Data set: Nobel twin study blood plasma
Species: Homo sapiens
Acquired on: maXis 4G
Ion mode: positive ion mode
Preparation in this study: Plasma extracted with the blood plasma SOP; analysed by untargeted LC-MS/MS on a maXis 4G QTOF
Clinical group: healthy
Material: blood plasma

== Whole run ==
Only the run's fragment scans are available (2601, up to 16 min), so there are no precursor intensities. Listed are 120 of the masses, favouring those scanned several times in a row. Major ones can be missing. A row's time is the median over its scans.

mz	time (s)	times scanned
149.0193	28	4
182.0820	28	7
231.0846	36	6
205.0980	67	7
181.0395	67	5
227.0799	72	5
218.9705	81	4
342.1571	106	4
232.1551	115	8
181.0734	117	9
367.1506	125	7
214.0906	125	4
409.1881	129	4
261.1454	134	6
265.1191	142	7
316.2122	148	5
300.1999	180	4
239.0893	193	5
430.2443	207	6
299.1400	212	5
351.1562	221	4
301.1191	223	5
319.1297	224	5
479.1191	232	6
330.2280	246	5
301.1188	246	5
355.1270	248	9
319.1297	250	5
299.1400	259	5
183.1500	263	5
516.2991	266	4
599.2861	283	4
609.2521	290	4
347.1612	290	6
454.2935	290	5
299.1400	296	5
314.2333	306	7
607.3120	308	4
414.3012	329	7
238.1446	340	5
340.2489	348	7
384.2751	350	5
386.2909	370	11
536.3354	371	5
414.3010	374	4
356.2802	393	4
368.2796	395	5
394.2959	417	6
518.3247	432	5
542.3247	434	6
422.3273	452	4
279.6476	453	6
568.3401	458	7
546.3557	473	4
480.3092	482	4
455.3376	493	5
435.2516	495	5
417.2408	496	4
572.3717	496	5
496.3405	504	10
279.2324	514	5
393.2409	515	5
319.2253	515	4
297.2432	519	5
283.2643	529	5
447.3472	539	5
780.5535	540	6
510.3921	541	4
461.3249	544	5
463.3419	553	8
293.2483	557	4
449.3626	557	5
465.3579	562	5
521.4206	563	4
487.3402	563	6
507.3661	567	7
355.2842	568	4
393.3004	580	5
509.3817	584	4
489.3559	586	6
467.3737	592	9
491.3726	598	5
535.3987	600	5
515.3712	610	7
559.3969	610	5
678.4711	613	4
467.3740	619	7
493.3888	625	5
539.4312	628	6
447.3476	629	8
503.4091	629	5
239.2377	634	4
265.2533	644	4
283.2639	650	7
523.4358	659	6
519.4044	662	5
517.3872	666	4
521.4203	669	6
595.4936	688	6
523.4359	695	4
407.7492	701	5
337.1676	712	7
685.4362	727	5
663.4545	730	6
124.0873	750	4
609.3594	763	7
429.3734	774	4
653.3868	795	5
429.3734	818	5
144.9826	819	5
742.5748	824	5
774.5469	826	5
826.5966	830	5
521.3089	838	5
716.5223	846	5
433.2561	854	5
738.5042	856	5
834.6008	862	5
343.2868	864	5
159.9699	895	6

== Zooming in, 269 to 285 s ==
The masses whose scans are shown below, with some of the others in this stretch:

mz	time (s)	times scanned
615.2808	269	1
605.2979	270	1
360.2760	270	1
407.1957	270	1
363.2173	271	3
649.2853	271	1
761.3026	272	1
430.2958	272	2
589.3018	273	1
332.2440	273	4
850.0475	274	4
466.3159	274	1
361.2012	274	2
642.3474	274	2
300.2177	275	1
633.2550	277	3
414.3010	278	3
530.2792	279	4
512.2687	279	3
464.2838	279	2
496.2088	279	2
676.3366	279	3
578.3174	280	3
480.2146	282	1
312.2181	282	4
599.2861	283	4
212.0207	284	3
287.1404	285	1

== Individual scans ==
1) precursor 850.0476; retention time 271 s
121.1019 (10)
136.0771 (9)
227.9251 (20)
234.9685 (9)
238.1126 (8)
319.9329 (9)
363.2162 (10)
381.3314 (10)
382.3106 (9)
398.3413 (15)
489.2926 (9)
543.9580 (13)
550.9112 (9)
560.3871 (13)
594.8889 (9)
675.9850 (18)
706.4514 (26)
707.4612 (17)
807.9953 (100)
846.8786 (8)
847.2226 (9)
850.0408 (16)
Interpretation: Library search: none. No confident formula. By mass alone: 136.0771 C8H10NO+, 121.1019 C9H13+.

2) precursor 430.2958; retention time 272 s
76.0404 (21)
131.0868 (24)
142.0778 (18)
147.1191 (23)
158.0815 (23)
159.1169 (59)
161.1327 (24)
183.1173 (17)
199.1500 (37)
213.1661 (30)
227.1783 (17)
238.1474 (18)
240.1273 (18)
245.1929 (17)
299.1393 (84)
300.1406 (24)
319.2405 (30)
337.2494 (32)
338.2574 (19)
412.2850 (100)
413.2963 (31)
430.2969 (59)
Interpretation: [M+H-2H2O]+ of C26H43NO6; probably glycohyocholic acid, CC(CCC(=O)NCC(=O)O)C1CCC2C3C(O)C(O)C4CC(O)CCC4(C)C3CCC12C or a near isomer.

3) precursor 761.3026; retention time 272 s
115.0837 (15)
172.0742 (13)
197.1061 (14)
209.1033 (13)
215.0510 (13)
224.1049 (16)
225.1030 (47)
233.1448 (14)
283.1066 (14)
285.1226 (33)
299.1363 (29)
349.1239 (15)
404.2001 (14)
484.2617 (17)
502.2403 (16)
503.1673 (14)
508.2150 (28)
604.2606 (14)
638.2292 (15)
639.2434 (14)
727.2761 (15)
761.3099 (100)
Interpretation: Ion formula probably C39H45N4O12+. Likely class: Tetrapyrroles and derivatives.
Possible structures for C39H44N4O12 [M+H]+ (probability): Bilirubin glucuronide, C=CC1=C(C)C(=Cc2[nH]c(Cc3[nH]c(C=C4NC(=O)C(C)=C4C=C)c(C)c3CCC(=O)O)c(CCC(=O)OC3OC(C(=O)O)C(O)C(O)C3O)c2C)NC1=O, p=21%; mono(glucosyluronic acid)bilirubin, C=CC1=C(C)C(=Cc2[nH]c(Cc3[nH]c(C=C4NC(=O)C(C)=C4C=C)c(C)c3CCC(=O)OC3OC(C(=O)O)C(O)C(O)C3O)c(CCC(=O)O)c2C)NC1=O, p=8%; C=CC1=C(C)C(=CC2=NC(Cc3[nH]c(C=C4NC(=O)C(C)=C4C=C)c(C)c3CCC(=O)OC3OC(C(=O)O)C(O)C(O)C3O)C(CCC(=O)O)=C2C)NC1=O, p=8%; C=CC1=C(C)C(=Cc2[nH]c(Cc3[nH]c(C=C4NC(=O)C(C)=C4C=C)c(C)c3CCC(=O)O)c(CCC(=O)OC3C(O)OC(C(=O)O)C(O)C3O)c2C)NC1=O, p=5%; something else, p=58%
Annotated peaks: m/z 197.1061 C10H15NO3+•; m/z 224.1049 C10H14N3O3+; m/z 225.1030 C14H13N2O+; m/z 285.1226 C13H19NO6+•; m/z 484.2617 C30H34N3O3+; m/z 604.2606 C37H36N2O6+•; m/z 639.2434 C34H39O12+; m/z 727.2761 C39H41N3O11+•; m/z 761.3099 precursor

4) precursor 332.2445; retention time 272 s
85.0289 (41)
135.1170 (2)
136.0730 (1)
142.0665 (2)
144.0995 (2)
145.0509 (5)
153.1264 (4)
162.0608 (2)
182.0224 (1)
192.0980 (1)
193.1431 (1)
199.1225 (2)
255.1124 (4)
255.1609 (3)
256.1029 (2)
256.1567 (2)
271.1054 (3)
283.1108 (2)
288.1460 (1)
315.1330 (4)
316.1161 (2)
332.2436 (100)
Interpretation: Composition C17H34NO5+; not identified further. This scan alone may not settle the call.
Annotated peaks: m/z 85.0289 C4H5O2+; m/z 135.1170 C10H15+; m/z 145.0509 C6H9O4+; m/z 255.1609 C14H23O4+; m/z 332.2436 precursor

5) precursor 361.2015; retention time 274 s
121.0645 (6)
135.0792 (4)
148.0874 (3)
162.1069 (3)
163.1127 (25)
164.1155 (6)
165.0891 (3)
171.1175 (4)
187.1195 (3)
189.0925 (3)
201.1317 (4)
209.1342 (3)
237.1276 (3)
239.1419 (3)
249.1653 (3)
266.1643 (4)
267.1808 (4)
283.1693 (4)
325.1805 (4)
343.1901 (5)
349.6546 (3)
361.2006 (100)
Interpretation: C21H29O5+; most likely C21H28O5 as [M+H]+. No structure assigned.
Annotated peaks: m/z 121.0645 C8H9O+; m/z 163.1127 C11H15O+; m/z 171.1175 C13H15+; m/z 189.0925 C12H13O2+; m/z 209.1342 C16H17+; m/z 249.1653 C19H21+; m/z 283.1693 C19H23O2+; m/z 325.1805 C21H25O3+; m/z 343.1901 C21H27O4+; m/z 361.2006 precursor

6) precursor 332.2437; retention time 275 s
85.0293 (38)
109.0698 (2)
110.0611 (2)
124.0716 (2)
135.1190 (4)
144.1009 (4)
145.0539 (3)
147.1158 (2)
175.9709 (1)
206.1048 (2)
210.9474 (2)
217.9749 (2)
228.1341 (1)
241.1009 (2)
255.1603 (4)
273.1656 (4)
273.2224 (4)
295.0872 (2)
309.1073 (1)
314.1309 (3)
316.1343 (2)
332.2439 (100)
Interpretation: Composition C17H34NO5+; not identified further. Likely class: Fatty Acyls.
Annotated peaks: m/z 85.0293 C4H5O2+; m/z 110.0611 C6H8NO+; m/z 255.1603 C14H23O4+; m/z 332.2439 precursor

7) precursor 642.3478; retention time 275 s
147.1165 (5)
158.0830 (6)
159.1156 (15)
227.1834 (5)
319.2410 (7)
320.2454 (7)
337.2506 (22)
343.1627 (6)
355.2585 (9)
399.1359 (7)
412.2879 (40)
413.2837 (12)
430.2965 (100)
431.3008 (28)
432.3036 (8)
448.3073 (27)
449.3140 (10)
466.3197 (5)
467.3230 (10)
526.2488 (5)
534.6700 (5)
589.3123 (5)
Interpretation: C32H52NO12+; most likely C32H51NO12 as [M+H]+. No structure assigned. Likely class: Steroids and steroid derivatives.
Possible structures for C32H51NO12 [M+H]+ (probability): CC(CCC(=O)NCC(=O)O)C1CCC2C3C(O)CC4CC(OC5OC(C(=O)O)C(O)C(O)C5O)CCC4(C)C3CC(O)C12C, p=38%; CC(CCC(=O)NCC(=O)O)C1CCC2C3CCC4CC(OC5OC(C(=O)O)C(O)C(O)C5O)CC(O)C4(C)C3CC(O)C12C, p=4%; something else, p=58%
Annotated peaks: m/z 147.1165 C11H15+; m/z 320.2454 C16H34NO5+; m/z 343.1627 C13H27O10+; m/z 412.2879 C26H38NO3+; m/z 413.2837 C30H37O+; m/z 430.2965 C26H40NO4+; m/z 448.3073 C26H42NO5+; m/z 449.3140 C23H45O8+; m/z 466.3197 C26H44NO6+; m/z 467.3230 C23H47O9+; m/z 526.2488 C29H36NO8+

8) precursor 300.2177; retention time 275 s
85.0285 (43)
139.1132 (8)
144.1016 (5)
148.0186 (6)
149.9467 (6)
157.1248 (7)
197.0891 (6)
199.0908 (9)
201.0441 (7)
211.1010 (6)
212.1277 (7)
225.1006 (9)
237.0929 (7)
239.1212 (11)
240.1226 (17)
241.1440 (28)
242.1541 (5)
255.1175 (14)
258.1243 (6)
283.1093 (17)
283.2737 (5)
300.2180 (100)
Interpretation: CAR 9:1, C16H29NO4, [M+H]+; acylcarnitine by its class-specific fragments.
Annotated peaks: m/z 85.0285 C4H5O2+; m/z 139.1132 C9H15O+; m/z 144.1016 C7H14NO2+; m/z 212.1277 C11H18NO3+; m/z 241.1440 C13H21O4+; m/z 300.2180 precursor

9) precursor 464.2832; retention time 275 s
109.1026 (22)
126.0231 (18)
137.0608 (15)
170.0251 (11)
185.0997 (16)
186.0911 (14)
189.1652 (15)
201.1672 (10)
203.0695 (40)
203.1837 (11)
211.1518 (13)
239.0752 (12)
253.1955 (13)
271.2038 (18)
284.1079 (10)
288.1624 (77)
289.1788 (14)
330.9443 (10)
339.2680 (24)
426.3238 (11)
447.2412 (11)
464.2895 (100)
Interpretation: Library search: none. No confident formula. By mass alone: 109.1026 C8H13+.

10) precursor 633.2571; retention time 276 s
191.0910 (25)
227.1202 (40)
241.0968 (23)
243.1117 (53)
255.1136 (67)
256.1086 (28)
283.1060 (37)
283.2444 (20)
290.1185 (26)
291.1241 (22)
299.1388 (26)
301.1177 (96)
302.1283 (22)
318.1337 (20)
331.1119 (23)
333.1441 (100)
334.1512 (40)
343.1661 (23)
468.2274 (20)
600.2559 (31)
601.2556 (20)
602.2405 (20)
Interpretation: Ion formula probably C33H37N4O9+. The call may need more than this one scan.
Annotated peaks: m/z 227.1202 C14H15N2O+; m/z 241.0968 C14H13N2O2+; m/z 243.1117 C11H17NO5+•; m/z 255.1136 C15H15N2O2+; m/z 256.1086 C14H14N3O2+; m/z 283.1060 C11H15N4O5+; m/z 283.2444 C21H31+; m/z 290.1185 C19H16NO2+; m/z 299.1388 C17H19N2O3+; m/z 302.1283 C19H16N3O+; m/z 331.1119 C25H15O+; m/z 333.1441 C17H21N2O5+; m/z 334.1512 C14H24NO8+; m/z 343.1661 C19H23N2O4+; m/z 602.2405 C32H34N4O8+•

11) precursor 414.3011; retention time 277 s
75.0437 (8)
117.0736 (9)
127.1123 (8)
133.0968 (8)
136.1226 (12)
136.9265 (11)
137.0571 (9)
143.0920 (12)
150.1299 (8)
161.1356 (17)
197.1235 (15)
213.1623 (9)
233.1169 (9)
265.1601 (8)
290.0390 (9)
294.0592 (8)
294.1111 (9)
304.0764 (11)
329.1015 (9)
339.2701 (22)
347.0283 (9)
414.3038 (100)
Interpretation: Ion formula probably C26H40NO3+.

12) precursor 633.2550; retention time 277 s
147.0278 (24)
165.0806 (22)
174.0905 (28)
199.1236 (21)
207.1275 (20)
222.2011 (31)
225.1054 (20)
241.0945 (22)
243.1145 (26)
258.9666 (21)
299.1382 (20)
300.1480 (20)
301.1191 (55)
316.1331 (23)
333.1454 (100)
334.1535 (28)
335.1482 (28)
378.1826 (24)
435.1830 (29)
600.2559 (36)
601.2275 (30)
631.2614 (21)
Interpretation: Ion formula probably C33H37N4O9+. The call may need more than this one scan.
Annotated peaks: m/z 199.1236 C13H15N2+; m/z 207.1275 C12H17NO2+•; m/z 241.0945 C9H13N4O4+; m/z 243.1145 C14H15N2O2+; m/z 300.1480 C17H20N2O3+•; m/z 301.1191 C16H17N2O4+; m/z 333.1454 C17H21N2O5+; m/z 334.1535 C17H22N2O5+•; m/z 378.1826 C22H24N3O3+

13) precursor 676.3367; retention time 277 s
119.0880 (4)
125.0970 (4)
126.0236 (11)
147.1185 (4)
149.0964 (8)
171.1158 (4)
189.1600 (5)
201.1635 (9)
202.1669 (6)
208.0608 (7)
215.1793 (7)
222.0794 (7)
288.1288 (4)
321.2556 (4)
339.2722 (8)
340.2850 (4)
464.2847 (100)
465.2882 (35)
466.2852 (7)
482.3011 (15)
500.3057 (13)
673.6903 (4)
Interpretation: C32H54NO12S+; most likely C32H53NO12S as [M+H]+. No structure assigned.
Possible structures for C32H53NO12S [M+H]+ (probability): CC(CCC(=O)NCCS(=O)(=O)O)C1CCC2C3C(O)CC4CC(OC5OC(C(=O)O)C(O)C(O)C5O)CCC4(C)C3CCC12C (in silico), p=19%; something else, p=81%
Annotated peaks: m/z 149.0964 C10H13O+; m/z 201.1635 C15H21+; m/z 208.0608 C10H10NO4+; m/z 215.1793 C16H23+; m/z 222.0794 C8H16NO4S+; m/z 339.2722 C21H39OS+; m/z 466.2852 C22H44NO7S+; m/z 482.3011 C22H44NO10+; m/z 500.3057 C26H46NO6S+

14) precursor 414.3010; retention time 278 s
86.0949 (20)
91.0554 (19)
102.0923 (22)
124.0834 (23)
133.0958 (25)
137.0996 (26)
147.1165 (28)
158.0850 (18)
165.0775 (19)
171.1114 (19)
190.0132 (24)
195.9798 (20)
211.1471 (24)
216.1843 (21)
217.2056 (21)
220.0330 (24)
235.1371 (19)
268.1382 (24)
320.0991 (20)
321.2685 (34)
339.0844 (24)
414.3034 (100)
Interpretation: Ion formula probably C26H40NO3+. Some main peaks are unassigned, so the spectrum may be mixed.

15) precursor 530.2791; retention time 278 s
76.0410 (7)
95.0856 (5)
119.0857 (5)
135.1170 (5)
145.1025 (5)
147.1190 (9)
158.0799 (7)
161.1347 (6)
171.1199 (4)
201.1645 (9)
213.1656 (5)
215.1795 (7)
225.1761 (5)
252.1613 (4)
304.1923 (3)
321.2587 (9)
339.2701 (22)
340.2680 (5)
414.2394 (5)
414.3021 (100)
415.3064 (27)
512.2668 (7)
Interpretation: Composition C26H44NO8S+; not identified further.

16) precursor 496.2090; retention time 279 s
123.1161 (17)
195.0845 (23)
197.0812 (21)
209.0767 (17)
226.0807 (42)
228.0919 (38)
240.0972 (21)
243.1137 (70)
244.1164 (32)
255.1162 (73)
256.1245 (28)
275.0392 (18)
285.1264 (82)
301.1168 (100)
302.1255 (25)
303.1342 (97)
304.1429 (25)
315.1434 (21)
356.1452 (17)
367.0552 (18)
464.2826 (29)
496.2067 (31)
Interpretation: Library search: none. No confident formula.

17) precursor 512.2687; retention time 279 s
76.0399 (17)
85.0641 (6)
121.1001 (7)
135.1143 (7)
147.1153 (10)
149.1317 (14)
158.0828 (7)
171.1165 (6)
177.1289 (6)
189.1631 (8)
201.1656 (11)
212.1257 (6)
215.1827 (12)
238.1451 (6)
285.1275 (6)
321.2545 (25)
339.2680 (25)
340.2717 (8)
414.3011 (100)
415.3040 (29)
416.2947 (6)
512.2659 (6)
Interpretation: Ion formula probably C26H42NO7S+.
Possible structures (probability): CC(CCC(=O)NCC(=O)O)C1CCC2C3C(O)CC4CC(OS(=O)(=O)O)CCC4(C)C3CCC12C as [M+H-H2O]+, p=9%; CC(CCC(=O)NCC(=O)O)C1CCC2C3CC=C4CC(OS(=O)(=O)O)CCC4(C)C3CCC12C as [M+H]+, p=6%; glycochenodeoxycholic acid 7-sulfate, CC(CCC(=O)NCC(=O)O)C1CCC2C3C(OS(=O)(=O)O)CC4CC(O)CCC4(C)C3CCC12C as [M+H-H2O]+, p=6%; something else, p=79%
Annotated peaks: m/z 76.0399 C2H6NO2+; m/z 85.0641 C5H9O+; m/z 158.0828 C7H12NO3+; m/z 171.1165 C13H15+; m/z 177.1289 C12H17O+; m/z 201.1656 C15H21+; m/z 215.1827 C13H27S+; m/z 238.1451 C13H20NO3+; m/z 339.2680 C24H35O+; m/z 414.3011 C26H40NO3+; m/z 512.2659 precursor

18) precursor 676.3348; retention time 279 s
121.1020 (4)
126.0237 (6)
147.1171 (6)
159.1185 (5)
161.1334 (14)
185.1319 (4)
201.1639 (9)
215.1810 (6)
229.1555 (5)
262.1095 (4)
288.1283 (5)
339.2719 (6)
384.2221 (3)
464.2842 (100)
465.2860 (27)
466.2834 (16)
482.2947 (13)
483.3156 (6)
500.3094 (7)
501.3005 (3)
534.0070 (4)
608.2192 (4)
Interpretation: C32H54NO12S+; most likely C32H53NO12S as [M+H]+. No structure assigned.
Possible structures for C32H53NO12S [M+H]+ (probability): CC(CCC(=O)NCCS(=O)(=O)O)C1CCC2C3C(O)CC4CC(OC5OC(C(=O)O)C(O)C(O)C5O)CCC4(C)C3CCC12C (in silico), p=19%; something else, p=81%
Annotated peaks: m/z 147.1171 C11H15+; m/z 159.1185 C12H15+; m/z 161.1334 C12H17+; m/z 201.1639 C15H21+; m/z 215.1810 C16H23+; m/z 500.3094 C22H46NO11+

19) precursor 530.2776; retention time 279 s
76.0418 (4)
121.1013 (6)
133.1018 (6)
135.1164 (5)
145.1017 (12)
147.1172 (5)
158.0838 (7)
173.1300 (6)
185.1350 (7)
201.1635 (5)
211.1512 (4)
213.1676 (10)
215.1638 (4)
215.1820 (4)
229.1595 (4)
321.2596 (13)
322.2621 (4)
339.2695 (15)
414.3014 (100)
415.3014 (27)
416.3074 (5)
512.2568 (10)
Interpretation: Composition C26H44NO8S+; not identified further.
Annotated peaks: m/z 121.1013 C9H13+; m/z 133.1018 C10H13+; m/z 135.1164 C10H15+; m/z 145.1017 C11H13+; m/z 147.1172 C11H15+; m/z 201.1635 C15H21+; m/z 211.1512 C13H23S+; m/z 213.1676 C13H25S+; m/z 215.1638 C12H23O3+; m/z 321.2596 C24H33+; m/z 339.2695 C24H35O+

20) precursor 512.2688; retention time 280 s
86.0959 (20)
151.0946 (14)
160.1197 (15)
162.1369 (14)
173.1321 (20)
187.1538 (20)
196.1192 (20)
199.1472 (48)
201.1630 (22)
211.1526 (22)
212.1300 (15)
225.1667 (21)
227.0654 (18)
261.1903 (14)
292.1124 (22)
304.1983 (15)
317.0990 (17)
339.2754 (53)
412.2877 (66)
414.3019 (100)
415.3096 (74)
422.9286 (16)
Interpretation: Ion formula probably C26H42NO7S+. Likely class: Steroids and steroid derivatives.
Annotated peaks: m/z 86.0959 C5H12N+; m/z 173.1321 C13H17+; m/z 196.1192 C7H18NO5+; m/z 211.1526 C13H23S+; m/z 212.1300 C11H18NO3+; m/z 225.1667 C14H25S+; m/z 261.1903 C14H29O2S+; m/z 292.1124 C16H20O3S+•; m/z 414.3019 C26H40NO3+; m/z 415.3096 C26H41NO3+•

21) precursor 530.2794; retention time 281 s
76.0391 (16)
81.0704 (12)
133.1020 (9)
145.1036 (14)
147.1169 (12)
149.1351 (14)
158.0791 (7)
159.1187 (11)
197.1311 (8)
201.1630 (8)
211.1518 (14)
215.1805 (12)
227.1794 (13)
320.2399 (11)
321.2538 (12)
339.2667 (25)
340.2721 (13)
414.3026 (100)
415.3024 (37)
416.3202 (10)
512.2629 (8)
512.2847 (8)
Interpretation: Ion formula probably C26H44NO8S+. This scan alone may not settle the call.

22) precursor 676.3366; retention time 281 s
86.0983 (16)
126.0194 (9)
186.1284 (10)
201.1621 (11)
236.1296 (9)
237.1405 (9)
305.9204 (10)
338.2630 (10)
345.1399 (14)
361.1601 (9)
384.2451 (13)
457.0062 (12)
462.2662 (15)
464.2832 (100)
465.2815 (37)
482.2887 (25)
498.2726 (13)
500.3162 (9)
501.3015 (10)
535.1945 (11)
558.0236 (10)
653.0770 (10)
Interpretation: C32H54NO12S+; most likely C32H53NO12S as [M+H]+. No structure assigned. This scan alone may not settle the call.
Possible structures for C32H53NO12S [M+H]+ (probability): CC(CCC(=O)NCCS(=O)(=O)O)C1CCC2C3C(O)CC4CC(OC5OC(C(=O)O)C(O)C(O)C5O)CCC4(C)C3CCC12C (in silico), p=13%; something else, p=87%
Annotated peaks: m/z 126.0194 C5H4NO3+; m/z 186.1284 C13H16N+; m/z 236.1296 C13H18NO3+; m/z 338.2630 C24H34O+•; m/z 361.1601 C27H21O+; m/z 384.2451 C17H38NO6S+; m/z 465.2815 C30H41O2S+

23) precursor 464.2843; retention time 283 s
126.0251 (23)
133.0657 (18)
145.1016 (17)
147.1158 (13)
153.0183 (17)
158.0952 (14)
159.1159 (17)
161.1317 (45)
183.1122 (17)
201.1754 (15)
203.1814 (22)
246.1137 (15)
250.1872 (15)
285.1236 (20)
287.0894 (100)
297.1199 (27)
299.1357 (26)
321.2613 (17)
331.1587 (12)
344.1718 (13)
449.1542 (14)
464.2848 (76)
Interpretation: Ion formula probably C26H42NO4S+. This scan alone may not settle the call.

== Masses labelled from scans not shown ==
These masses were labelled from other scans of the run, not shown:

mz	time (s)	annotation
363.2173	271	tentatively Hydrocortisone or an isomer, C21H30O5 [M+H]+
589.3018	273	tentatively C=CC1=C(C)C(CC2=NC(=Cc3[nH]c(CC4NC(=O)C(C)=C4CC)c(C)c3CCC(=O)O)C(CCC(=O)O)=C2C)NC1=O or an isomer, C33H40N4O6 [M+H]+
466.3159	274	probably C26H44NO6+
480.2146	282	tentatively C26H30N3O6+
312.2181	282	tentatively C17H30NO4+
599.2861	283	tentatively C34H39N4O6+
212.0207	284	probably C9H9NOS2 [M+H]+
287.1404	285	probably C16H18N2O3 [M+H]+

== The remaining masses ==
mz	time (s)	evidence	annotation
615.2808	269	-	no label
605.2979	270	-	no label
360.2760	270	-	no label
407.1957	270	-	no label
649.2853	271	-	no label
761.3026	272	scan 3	tentatively C39H45N4O12+
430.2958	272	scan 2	likely glycohyocholic acid or an isomer, C26H43NO6 [M+H-2H2O]+
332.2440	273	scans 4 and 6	probably C17H34NO5+
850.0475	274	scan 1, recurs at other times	no label (perhaps background, or a peak's tail)
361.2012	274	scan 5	probably C21H28O5 [M+H]+
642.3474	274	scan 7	probably C32H51NO12 [M+H]+
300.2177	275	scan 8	CAR 9:1, C16H29NO4 [M+H]+
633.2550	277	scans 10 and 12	tentatively C33H37N4O9+
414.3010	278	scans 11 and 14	tentatively C26H40NO3+
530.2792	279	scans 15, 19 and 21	probably C26H44NO8S+
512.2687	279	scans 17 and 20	tentatively C26H42NO7S+
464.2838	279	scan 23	tentatively C26H42NO4S+
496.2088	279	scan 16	no label
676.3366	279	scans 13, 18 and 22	probably C32H53NO12S [M+H]+
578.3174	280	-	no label